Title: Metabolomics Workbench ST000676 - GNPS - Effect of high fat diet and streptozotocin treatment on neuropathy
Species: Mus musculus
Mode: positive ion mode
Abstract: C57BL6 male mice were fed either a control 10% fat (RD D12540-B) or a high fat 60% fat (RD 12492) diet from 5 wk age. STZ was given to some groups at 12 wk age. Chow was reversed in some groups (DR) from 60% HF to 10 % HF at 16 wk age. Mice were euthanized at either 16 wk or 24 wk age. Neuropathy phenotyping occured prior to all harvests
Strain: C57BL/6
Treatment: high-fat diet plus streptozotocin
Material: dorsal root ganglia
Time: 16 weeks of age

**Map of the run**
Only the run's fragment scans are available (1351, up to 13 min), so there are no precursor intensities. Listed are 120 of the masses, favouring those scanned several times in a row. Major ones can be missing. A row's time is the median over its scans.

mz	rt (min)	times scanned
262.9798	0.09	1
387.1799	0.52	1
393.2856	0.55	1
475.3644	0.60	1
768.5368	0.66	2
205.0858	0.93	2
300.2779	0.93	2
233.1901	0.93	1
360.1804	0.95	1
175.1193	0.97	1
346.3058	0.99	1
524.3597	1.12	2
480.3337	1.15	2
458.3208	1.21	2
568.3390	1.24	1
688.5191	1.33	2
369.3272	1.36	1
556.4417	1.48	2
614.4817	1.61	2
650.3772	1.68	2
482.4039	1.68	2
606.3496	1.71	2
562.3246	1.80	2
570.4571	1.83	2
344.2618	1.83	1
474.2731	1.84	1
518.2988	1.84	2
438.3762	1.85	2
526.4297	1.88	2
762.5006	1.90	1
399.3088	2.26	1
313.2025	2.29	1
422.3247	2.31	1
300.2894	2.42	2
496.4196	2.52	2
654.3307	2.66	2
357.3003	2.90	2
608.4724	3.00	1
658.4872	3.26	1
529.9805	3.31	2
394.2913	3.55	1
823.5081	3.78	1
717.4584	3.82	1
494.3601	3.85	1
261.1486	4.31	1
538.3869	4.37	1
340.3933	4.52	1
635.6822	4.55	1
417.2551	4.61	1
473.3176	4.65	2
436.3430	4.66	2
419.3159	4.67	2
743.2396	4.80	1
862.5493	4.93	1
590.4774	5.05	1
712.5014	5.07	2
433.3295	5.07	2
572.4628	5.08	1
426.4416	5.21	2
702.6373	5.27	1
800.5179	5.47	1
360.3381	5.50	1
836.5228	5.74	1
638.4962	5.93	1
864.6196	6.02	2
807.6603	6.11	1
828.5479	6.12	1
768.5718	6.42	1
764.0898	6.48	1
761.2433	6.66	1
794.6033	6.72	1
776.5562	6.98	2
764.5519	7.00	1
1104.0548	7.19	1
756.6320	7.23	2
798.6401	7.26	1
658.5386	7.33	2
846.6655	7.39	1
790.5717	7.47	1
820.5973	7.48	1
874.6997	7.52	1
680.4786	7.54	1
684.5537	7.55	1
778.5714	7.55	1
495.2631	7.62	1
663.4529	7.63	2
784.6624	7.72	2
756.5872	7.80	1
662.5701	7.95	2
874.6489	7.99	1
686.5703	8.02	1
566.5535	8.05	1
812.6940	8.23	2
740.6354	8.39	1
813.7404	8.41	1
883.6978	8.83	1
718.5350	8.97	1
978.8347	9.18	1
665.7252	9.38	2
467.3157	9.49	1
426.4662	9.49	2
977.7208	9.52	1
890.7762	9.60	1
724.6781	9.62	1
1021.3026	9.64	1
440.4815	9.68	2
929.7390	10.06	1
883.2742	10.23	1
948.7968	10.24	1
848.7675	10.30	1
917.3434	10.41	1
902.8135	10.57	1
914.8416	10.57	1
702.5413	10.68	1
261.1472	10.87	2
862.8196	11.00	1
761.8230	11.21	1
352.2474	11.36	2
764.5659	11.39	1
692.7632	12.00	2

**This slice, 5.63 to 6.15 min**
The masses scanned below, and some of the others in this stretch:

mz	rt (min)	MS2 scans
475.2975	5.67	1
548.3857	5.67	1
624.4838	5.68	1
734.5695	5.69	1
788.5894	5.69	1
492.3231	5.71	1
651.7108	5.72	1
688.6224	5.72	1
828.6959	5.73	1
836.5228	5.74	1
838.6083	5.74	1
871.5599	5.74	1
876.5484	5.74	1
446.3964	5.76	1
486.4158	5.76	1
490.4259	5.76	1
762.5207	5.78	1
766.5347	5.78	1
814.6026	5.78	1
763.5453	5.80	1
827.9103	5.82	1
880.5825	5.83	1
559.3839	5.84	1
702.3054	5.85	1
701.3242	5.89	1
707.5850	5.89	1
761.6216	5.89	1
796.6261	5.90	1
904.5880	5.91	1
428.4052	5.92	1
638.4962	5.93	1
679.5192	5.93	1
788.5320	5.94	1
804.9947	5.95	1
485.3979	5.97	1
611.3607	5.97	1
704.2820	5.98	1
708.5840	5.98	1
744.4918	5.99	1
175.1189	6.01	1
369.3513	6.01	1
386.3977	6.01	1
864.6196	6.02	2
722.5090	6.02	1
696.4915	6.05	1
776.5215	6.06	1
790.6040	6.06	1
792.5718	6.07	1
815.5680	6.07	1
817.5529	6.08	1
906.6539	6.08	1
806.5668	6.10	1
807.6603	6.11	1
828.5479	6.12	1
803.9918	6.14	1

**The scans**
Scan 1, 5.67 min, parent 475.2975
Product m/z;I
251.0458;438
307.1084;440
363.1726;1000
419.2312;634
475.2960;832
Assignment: [M+H]+ of C28H43O4P; best candidate, uncertain: bis(2,4-ditert-butylphenyl) hydrogen phosphate, CC(C)(C)c1ccc(OP(=O)(O)Oc2ccc(C(C)(C)C)cc2C(C)(C)C)c(C(C)(C)C)c1. Estimated probability 0.59. Class: Organic phosphoric acids and derivatives.
Peak assignments:
251.0458 = C12H12O4P+
307.1084 = C16H20O4P+
363.1726 = C20H28O4P+
475.2960 = C28H44O4P+ (precursor)
Possible structures for C28H43O4P [M+H]+ (probability):
bis(2,4-ditert-butylphenyl) hydrogen phosphate, CC(C)(C)c1ccc(OP(=O)(O)Oc2ccc(C(C)(C)C)cc2C(C)(C)C)c(C(C)(C)C)c1, p=0.59
none of these, p=0.41

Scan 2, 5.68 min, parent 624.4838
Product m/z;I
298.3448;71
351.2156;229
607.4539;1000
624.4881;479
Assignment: Best ion formula, uncertain: C36H66NO7+. Estimated probability 0.70.
Peak assignments:
298.3448 = C20H44N+
351.2156 = C20H31O5+
607.4539 = C36H63O7+ (NH3 lost)
624.4881 = C36H66NO7+ (precursor)

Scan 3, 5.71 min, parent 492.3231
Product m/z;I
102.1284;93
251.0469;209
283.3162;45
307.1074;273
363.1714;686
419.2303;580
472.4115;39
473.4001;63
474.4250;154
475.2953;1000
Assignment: Elutes with scan 1, and together they fit one molecule, C28H43O4P, as [M+H]+ there and [M+NH4]+ here. [M+NH4]+ of C28H43O4P; best candidate, uncertain: bis(2,4-ditert-butylphenyl) hydrogen phosphate, CC(C)(C)c1ccc(OP(=O)(O)Oc2ccc(C(C)(C)C)cc2C(C)(C)C)c(C(C)(C)C)c1. Estimated probability 0.62. Class: Organic phosphoric acids and derivatives.
Peak assignments:
251.0469 = C12H12O4P+
307.1074 = C16H20O4P+
363.1714 = C20H28O4P+
475.2953 = C28H44O4P+ (NH3 lost)
Possible structures for C28H43O4P [M+NH4]+ (probability):
bis(2,4-ditert-butylphenyl) hydrogen phosphate, CC(C)(C)c1ccc(OP(=O)(O)Oc2ccc(C(C)(C)C)cc2C(C)(C)C)c(C(C)(C)C)c1, p=0.62
none of these, p=0.38

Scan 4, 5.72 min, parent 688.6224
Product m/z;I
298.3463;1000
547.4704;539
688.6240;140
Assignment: Best ion formula, uncertain: C44H82NO4+. Estimated probability 0.55.
Peak assignments:
298.3463 = C20H44N+
547.4704 = C35H63O4+
688.6240 = C44H82NO4+ (precursor)

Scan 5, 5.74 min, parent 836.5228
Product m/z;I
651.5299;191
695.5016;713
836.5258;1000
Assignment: Best ion formula, uncertain: C49H75NO8P+.

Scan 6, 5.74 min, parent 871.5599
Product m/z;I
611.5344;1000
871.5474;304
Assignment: Best ion formula, uncertain: C47H84O12P+. A better scan would help confirm this. Estimated probability 0.52.

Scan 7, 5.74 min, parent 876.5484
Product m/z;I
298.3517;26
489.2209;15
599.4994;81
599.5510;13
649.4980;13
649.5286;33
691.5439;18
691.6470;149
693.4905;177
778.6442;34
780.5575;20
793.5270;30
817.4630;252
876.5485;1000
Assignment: Best ion formula, uncertain: C50H80NNaO8P+. A better scan would help confirm this.

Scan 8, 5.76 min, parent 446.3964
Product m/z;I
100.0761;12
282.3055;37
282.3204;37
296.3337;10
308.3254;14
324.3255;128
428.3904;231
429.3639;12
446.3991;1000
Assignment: The ion is C29H52NO2+. Estimated probability 0.99.
Peak assignments:
100.0761 = C5H10NO+
296.3337 = C20H42N+
324.3255 = C21H42NO+
428.3904 = C29H50NO+ (H2O lost)
446.3991 = C29H52NO2+ (precursor)

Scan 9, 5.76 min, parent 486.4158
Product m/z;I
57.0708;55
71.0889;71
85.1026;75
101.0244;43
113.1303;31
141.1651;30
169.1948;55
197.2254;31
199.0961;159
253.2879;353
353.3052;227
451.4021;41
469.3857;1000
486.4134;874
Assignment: C28H56NO5+; most likely C28H52O5 as [M+NH4]+. No structure assigned. Estimated probability 0.97.
Peak assignments:
57.0708 = C4H9+
101.0244 = C4H5O3+
169.1948 = C12H25+
199.0961 = C10H15O4+
253.2879 = C18H37+
353.3052 = C22H41O3+
469.3857 = C28H53O5+ (NH3 lost)
486.4134 = C28H56NO5+ (precursor)

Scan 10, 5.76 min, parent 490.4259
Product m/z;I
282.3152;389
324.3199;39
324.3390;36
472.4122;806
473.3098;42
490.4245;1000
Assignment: The ion is C31H56NO3+. Estimated probability 0.98.
Peak assignments:
282.3152 = C19H40N+
472.4122 = C31H54NO2+ (H2O lost)
490.4245 = C31H56NO3+ (precursor)

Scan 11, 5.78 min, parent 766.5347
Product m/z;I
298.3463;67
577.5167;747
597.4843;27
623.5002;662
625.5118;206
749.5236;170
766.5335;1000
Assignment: Best ion formula, uncertain: C43H77NO8P+. Estimated probability 0.65.
Peak assignments:
298.3463 = C20H44N+
577.5167 = C37H69O4+
766.5335 = C43H77NO8P+ (precursor)

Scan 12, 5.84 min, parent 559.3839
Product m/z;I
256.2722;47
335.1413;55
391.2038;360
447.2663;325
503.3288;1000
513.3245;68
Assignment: C34H56O4P+; most likely C34H55O4P as [M+H]+. No structure assigned. Estimated probability 0.78.
Peak assignments:
335.1413 = C18H24O4P+
391.2038 = C22H32O4P+
447.2663 = C26H40O4P+
503.3288 = C30H48O4P+ (C4H8 lost)

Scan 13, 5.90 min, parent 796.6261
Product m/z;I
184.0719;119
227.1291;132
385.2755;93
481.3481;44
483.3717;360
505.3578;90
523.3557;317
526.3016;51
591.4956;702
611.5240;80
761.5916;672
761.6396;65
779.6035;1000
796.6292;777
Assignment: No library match. Formula: undetermined. Precursor loses NH3 to 779.6035, H2O + NH3 to 761.5916.

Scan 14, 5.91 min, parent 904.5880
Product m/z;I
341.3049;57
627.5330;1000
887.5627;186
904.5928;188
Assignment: C47H87NO13P+; most likely C47H83O13P as [M+NH4]+. No structure assigned. Estimated probability 0.99. Class: Glycerophospholipids.
Peak assignments:
341.3049 = C21H41O3+
627.5330 = C41H71O4+
887.5627 = C47H84O13P+ (NH3 lost)
904.5928 = C47H87NO13P+ (precursor)

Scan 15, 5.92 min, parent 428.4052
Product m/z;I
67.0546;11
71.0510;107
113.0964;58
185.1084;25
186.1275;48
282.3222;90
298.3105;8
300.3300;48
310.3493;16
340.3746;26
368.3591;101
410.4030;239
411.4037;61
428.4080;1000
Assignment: Best ion formula, uncertain: C26H54NO3+. A better scan would help confirm this.

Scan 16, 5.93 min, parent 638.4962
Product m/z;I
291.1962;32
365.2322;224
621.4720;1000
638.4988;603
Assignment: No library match. Formula candidates: C37H68NO7+ 0.88; C35H69NNaO7+ 0.09. If right, neutral C37H64O7, [M+NH4]+. If C37H68NO7+: fragments: 621.4720 C37H65O7+, 365.2322 C21H33O5+. Precursor loses NH3 to 621.4720.

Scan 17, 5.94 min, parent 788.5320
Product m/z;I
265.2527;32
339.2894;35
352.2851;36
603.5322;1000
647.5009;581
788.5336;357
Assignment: Best ion formula, uncertain: C40H80NNaO10P+. This ion alone may not settle the call. Estimated probability 0.51.

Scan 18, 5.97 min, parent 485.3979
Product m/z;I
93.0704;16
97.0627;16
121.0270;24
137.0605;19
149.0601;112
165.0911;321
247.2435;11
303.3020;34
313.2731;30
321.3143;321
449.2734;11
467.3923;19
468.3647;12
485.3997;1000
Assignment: Best ion formula, uncertain: C32H53O3+. Estimated probability 0.66.
Peak assignments:
93.0704 = C7H9+
137.0605 = C8H9O2+
149.0601 = C9H9O2+
165.0911 = C10H13O2+
313.2731 = C19H37O3+
321.3143 = C22H41O+
467.3923 = C32H51O2+ (H2O lost)
485.3997 = C32H53O3+ (precursor)

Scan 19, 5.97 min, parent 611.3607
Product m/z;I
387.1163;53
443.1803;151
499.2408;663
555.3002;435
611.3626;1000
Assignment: Best ion formula, uncertain: C40H52O3P+. Estimated probability 0.66.
Peak assignments:
387.1163 = C24H20O3P+
443.1803 = C28H28O3P+
499.2408 = C32H36O3P+
555.3002 = C36H44O3P+ (C4H8 lost)
611.3626 = C40H52O3P+ (precursor)
Possible structures for C40H51O3P [M+H]+ (probability):
CC(C)(C)c1ccc(OP(Oc2ccc(-c3ccccc3)cc2)Oc2ccc(C(C)(C)C)cc2C(C)(C)C)c(C(C)(C)C)c1 (in silico), p=0.10
none of these, p=0.90

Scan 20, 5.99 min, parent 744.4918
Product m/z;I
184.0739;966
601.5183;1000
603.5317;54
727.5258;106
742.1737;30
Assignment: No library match. Formula candidates: C41H72NNaO7P+ 0.25.

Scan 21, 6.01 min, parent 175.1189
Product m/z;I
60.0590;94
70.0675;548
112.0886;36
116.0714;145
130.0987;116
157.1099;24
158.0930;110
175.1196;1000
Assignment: [M+H]+ of Arginine (C6H14N4O2); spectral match. N=C(N)NCCCC(N)C(=O)O. Compound class: Organic acids and derivatives / Carboxylic acids and derivatives.
Peak assignments:
116.0714 = C5H10NO2+ (*CCCC(N)C(=O)O)
130.0987 = C5H12N3O+ (CH3NO lost)
158.0930 = C6H12N3O2+ (NH3 lost)
175.1196 = C6H15N4O2+ (precursor)

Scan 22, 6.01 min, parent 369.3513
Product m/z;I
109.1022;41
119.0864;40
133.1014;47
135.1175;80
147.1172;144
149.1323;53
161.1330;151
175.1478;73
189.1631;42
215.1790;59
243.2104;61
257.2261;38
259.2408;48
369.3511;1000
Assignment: The ion is C27H45+. Estimated probability 1.00.
Peak assignments:
109.1022 = C8H13+
119.0864 = C9H11+
133.1014 = C10H13+
135.1175 = C10H15+
147.1172 = C11H15+
149.1323 = C11H17+
161.1330 = C12H17+
175.1478 = C13H19+
189.1631 = C14H21+
215.1790 = C16H23+
243.2104 = C18H27+
257.2261 = C19H29+
259.2408 = C19H31+
369.3511 = C27H45+ (precursor)

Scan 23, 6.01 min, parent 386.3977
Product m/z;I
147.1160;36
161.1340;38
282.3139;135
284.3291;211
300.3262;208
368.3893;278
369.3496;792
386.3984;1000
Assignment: The ion is C24H52NO2+. Estimated probability 0.99.
Peak assignments:
282.3139 = C19H40N+
284.3291 = C19H42N+
300.3262 = C19H42NO+ (C5H10O lost)
368.3893 = C24H50NO+ (H2O lost)
386.3984 = C24H52NO2+ (precursor)

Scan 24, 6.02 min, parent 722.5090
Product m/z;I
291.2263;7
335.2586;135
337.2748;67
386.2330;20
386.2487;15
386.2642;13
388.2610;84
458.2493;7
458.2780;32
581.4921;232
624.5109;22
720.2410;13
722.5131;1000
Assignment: A weak lead: PE O-36:6, C41H72NO7P, [M+H]+. Estimated probability 0.58.
Peak assignments:
335.2586 = C21H35O3+
337.2748 = C21H37O3+
581.4921 = C39H65O3+
624.5109 = C37H71NO4P+ (C4H2O3 lost)
722.5131 = C41H73NO7P+ (precursor)

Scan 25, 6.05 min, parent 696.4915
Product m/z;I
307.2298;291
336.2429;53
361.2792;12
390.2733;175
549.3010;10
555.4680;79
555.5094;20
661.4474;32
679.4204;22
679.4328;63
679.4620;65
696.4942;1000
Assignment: A weak lead: PE O-34:5, C39H70NO7P, [M+H]+. Estimated probability 0.57.

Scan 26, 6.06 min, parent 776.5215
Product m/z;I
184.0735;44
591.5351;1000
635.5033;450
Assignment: Fragments are those of a phosphatidylethanolamine. Mass fits PE 39:7, C44H74NO8P, as [M+H]+. Sum composition; the individual chains are not resolved.
Peak assignments:
591.5351 = C38H71O4+
635.5033 = C42H67O4+

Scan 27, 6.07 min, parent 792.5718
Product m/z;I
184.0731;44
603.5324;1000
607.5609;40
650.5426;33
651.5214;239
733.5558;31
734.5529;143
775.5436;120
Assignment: Lipid: PG 36:2 (C42H79O10P, [M+NH4]+). Sum composition; the individual chains are not resolved.
Peak assignments:
603.5324 = C39H71O4+
651.5214 = C39H71O7+
775.5436 = C42H80O10P+ (NH3 lost)

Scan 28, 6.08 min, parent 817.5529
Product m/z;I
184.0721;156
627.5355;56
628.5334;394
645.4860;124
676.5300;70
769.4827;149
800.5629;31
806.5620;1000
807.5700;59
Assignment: Best ion formula, uncertain: C45H80NNaO8P+. The selected precursor is its M+1 isotope peak.

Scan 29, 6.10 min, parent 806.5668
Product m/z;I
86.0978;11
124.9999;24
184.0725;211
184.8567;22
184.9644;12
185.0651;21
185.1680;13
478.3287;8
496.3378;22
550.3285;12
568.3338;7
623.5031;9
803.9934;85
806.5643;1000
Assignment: Lipid: PC 38:6 (C46H80NO8P, [M+H]+).
Peak assignments:
86.0978 = C5H12N+
124.9999 = C2H6O4P+
184.0725 = C5H15NO4P+
496.3378 = C24H51NO7P+
550.3285 = C30H49NO6P+
806.5643 = C46H81NO8P+ (precursor)

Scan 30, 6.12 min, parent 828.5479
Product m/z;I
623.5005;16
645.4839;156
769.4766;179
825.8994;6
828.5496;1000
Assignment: Elutes with scan 29, and the two masses fit one molecule, C46H80NO8P, as [M+H]+ there and [M+Na]+ here. So this ion is probably C46H80NNaO8P+.
Peak assignments:
769.4766 = C43H71NaO8P+ (C3H9N lost)
828.5496 = C46H80NNaO8P+ (precursor)

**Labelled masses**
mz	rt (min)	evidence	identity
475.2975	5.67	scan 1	tentatively bis(2,4-ditert-butylphenyl) hydrogen phosphate, C28H43O4P [M+H]+, usually a lab contaminant
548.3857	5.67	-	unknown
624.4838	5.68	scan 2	tentatively C36H66NO7+
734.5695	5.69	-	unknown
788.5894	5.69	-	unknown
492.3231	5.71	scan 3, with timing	probably [M+NH4]+ of the molecule that gives 475.2975 (C28H43O4P), usually a lab contaminant
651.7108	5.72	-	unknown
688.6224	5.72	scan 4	tentatively C44H82NO4+
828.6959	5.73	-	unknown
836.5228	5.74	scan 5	tentatively C49H75NO8P+
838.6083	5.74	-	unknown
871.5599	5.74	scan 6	tentatively C47H84O12P+
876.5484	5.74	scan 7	tentatively C50H80NNaO8P+
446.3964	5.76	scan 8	C29H52NO2+
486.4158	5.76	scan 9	probably C28H52O5 [M+NH4]+
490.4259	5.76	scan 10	C31H56NO3+
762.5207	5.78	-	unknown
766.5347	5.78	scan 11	tentatively C43H77NO8P+
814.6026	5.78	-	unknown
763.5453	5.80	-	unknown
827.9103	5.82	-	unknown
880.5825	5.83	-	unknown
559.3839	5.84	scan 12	probably C34H55O4P [M+H]+
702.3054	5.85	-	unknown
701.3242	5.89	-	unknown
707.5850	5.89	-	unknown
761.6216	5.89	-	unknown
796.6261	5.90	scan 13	unknown
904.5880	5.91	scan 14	probably C47H83O13P [M+NH4]+
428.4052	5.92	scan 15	tentatively C26H54NO3+
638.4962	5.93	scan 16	unknown
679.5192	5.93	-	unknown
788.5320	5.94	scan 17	tentatively C40H80NNaO10P+
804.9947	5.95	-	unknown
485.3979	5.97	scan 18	tentatively C32H53O3+
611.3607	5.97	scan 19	tentatively C40H52O3P+
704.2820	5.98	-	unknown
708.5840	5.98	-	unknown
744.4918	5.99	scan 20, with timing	probably [M+Na]+ of the molecule that gives 722.5090 (tentatively PE O-36:6)
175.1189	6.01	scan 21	putatively Arginine, C6H14N4O2 [M+H]+
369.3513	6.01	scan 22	C27H45+
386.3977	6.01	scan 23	C24H52NO2+
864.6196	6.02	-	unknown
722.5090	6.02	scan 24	tentatively PE O-36:6, C41H72NO7P [M+H]+
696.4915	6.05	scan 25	tentatively PE O-34:5, C39H70NO7P [M+H]+
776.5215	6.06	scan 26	PE 39:7, C44H74NO8P [M+H]+
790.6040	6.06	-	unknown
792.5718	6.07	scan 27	PG 36:2 or its isomer BMP, C42H79O10P [M+NH4]+
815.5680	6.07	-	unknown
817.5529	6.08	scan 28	perhaps an isotope peak of C45H80NNaO8P+
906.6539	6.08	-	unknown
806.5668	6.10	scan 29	PC 38:6, C46H80NO8P [M+H]+
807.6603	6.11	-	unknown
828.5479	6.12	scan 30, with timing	probably [M+Na]+ of the molecule that gives 806.5668 (PC 38:6)
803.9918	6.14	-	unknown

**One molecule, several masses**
- At 5.67 min, 2 masses probably come from one molecule, tentatively bis(2,4-ditert-butylphenyl) hydrogen phosphate (C28H43O4P), usually a lab contaminant: 475.2975 [M+H]+ and 492.3231 [M+NH4]+.
- At 6.02 min, 2 masses probably come from one molecule, tentatively PE O-36:6 (C41H72NO7P): 722.5090 [M+H]+ and 744.4918 [M+Na]+.
- At 6.10 min, 2 masses probably come from one molecule, PC 38:6 (C46H80NO8P): 806.5668 [M+H]+ and 828.5479 [M+Na]+.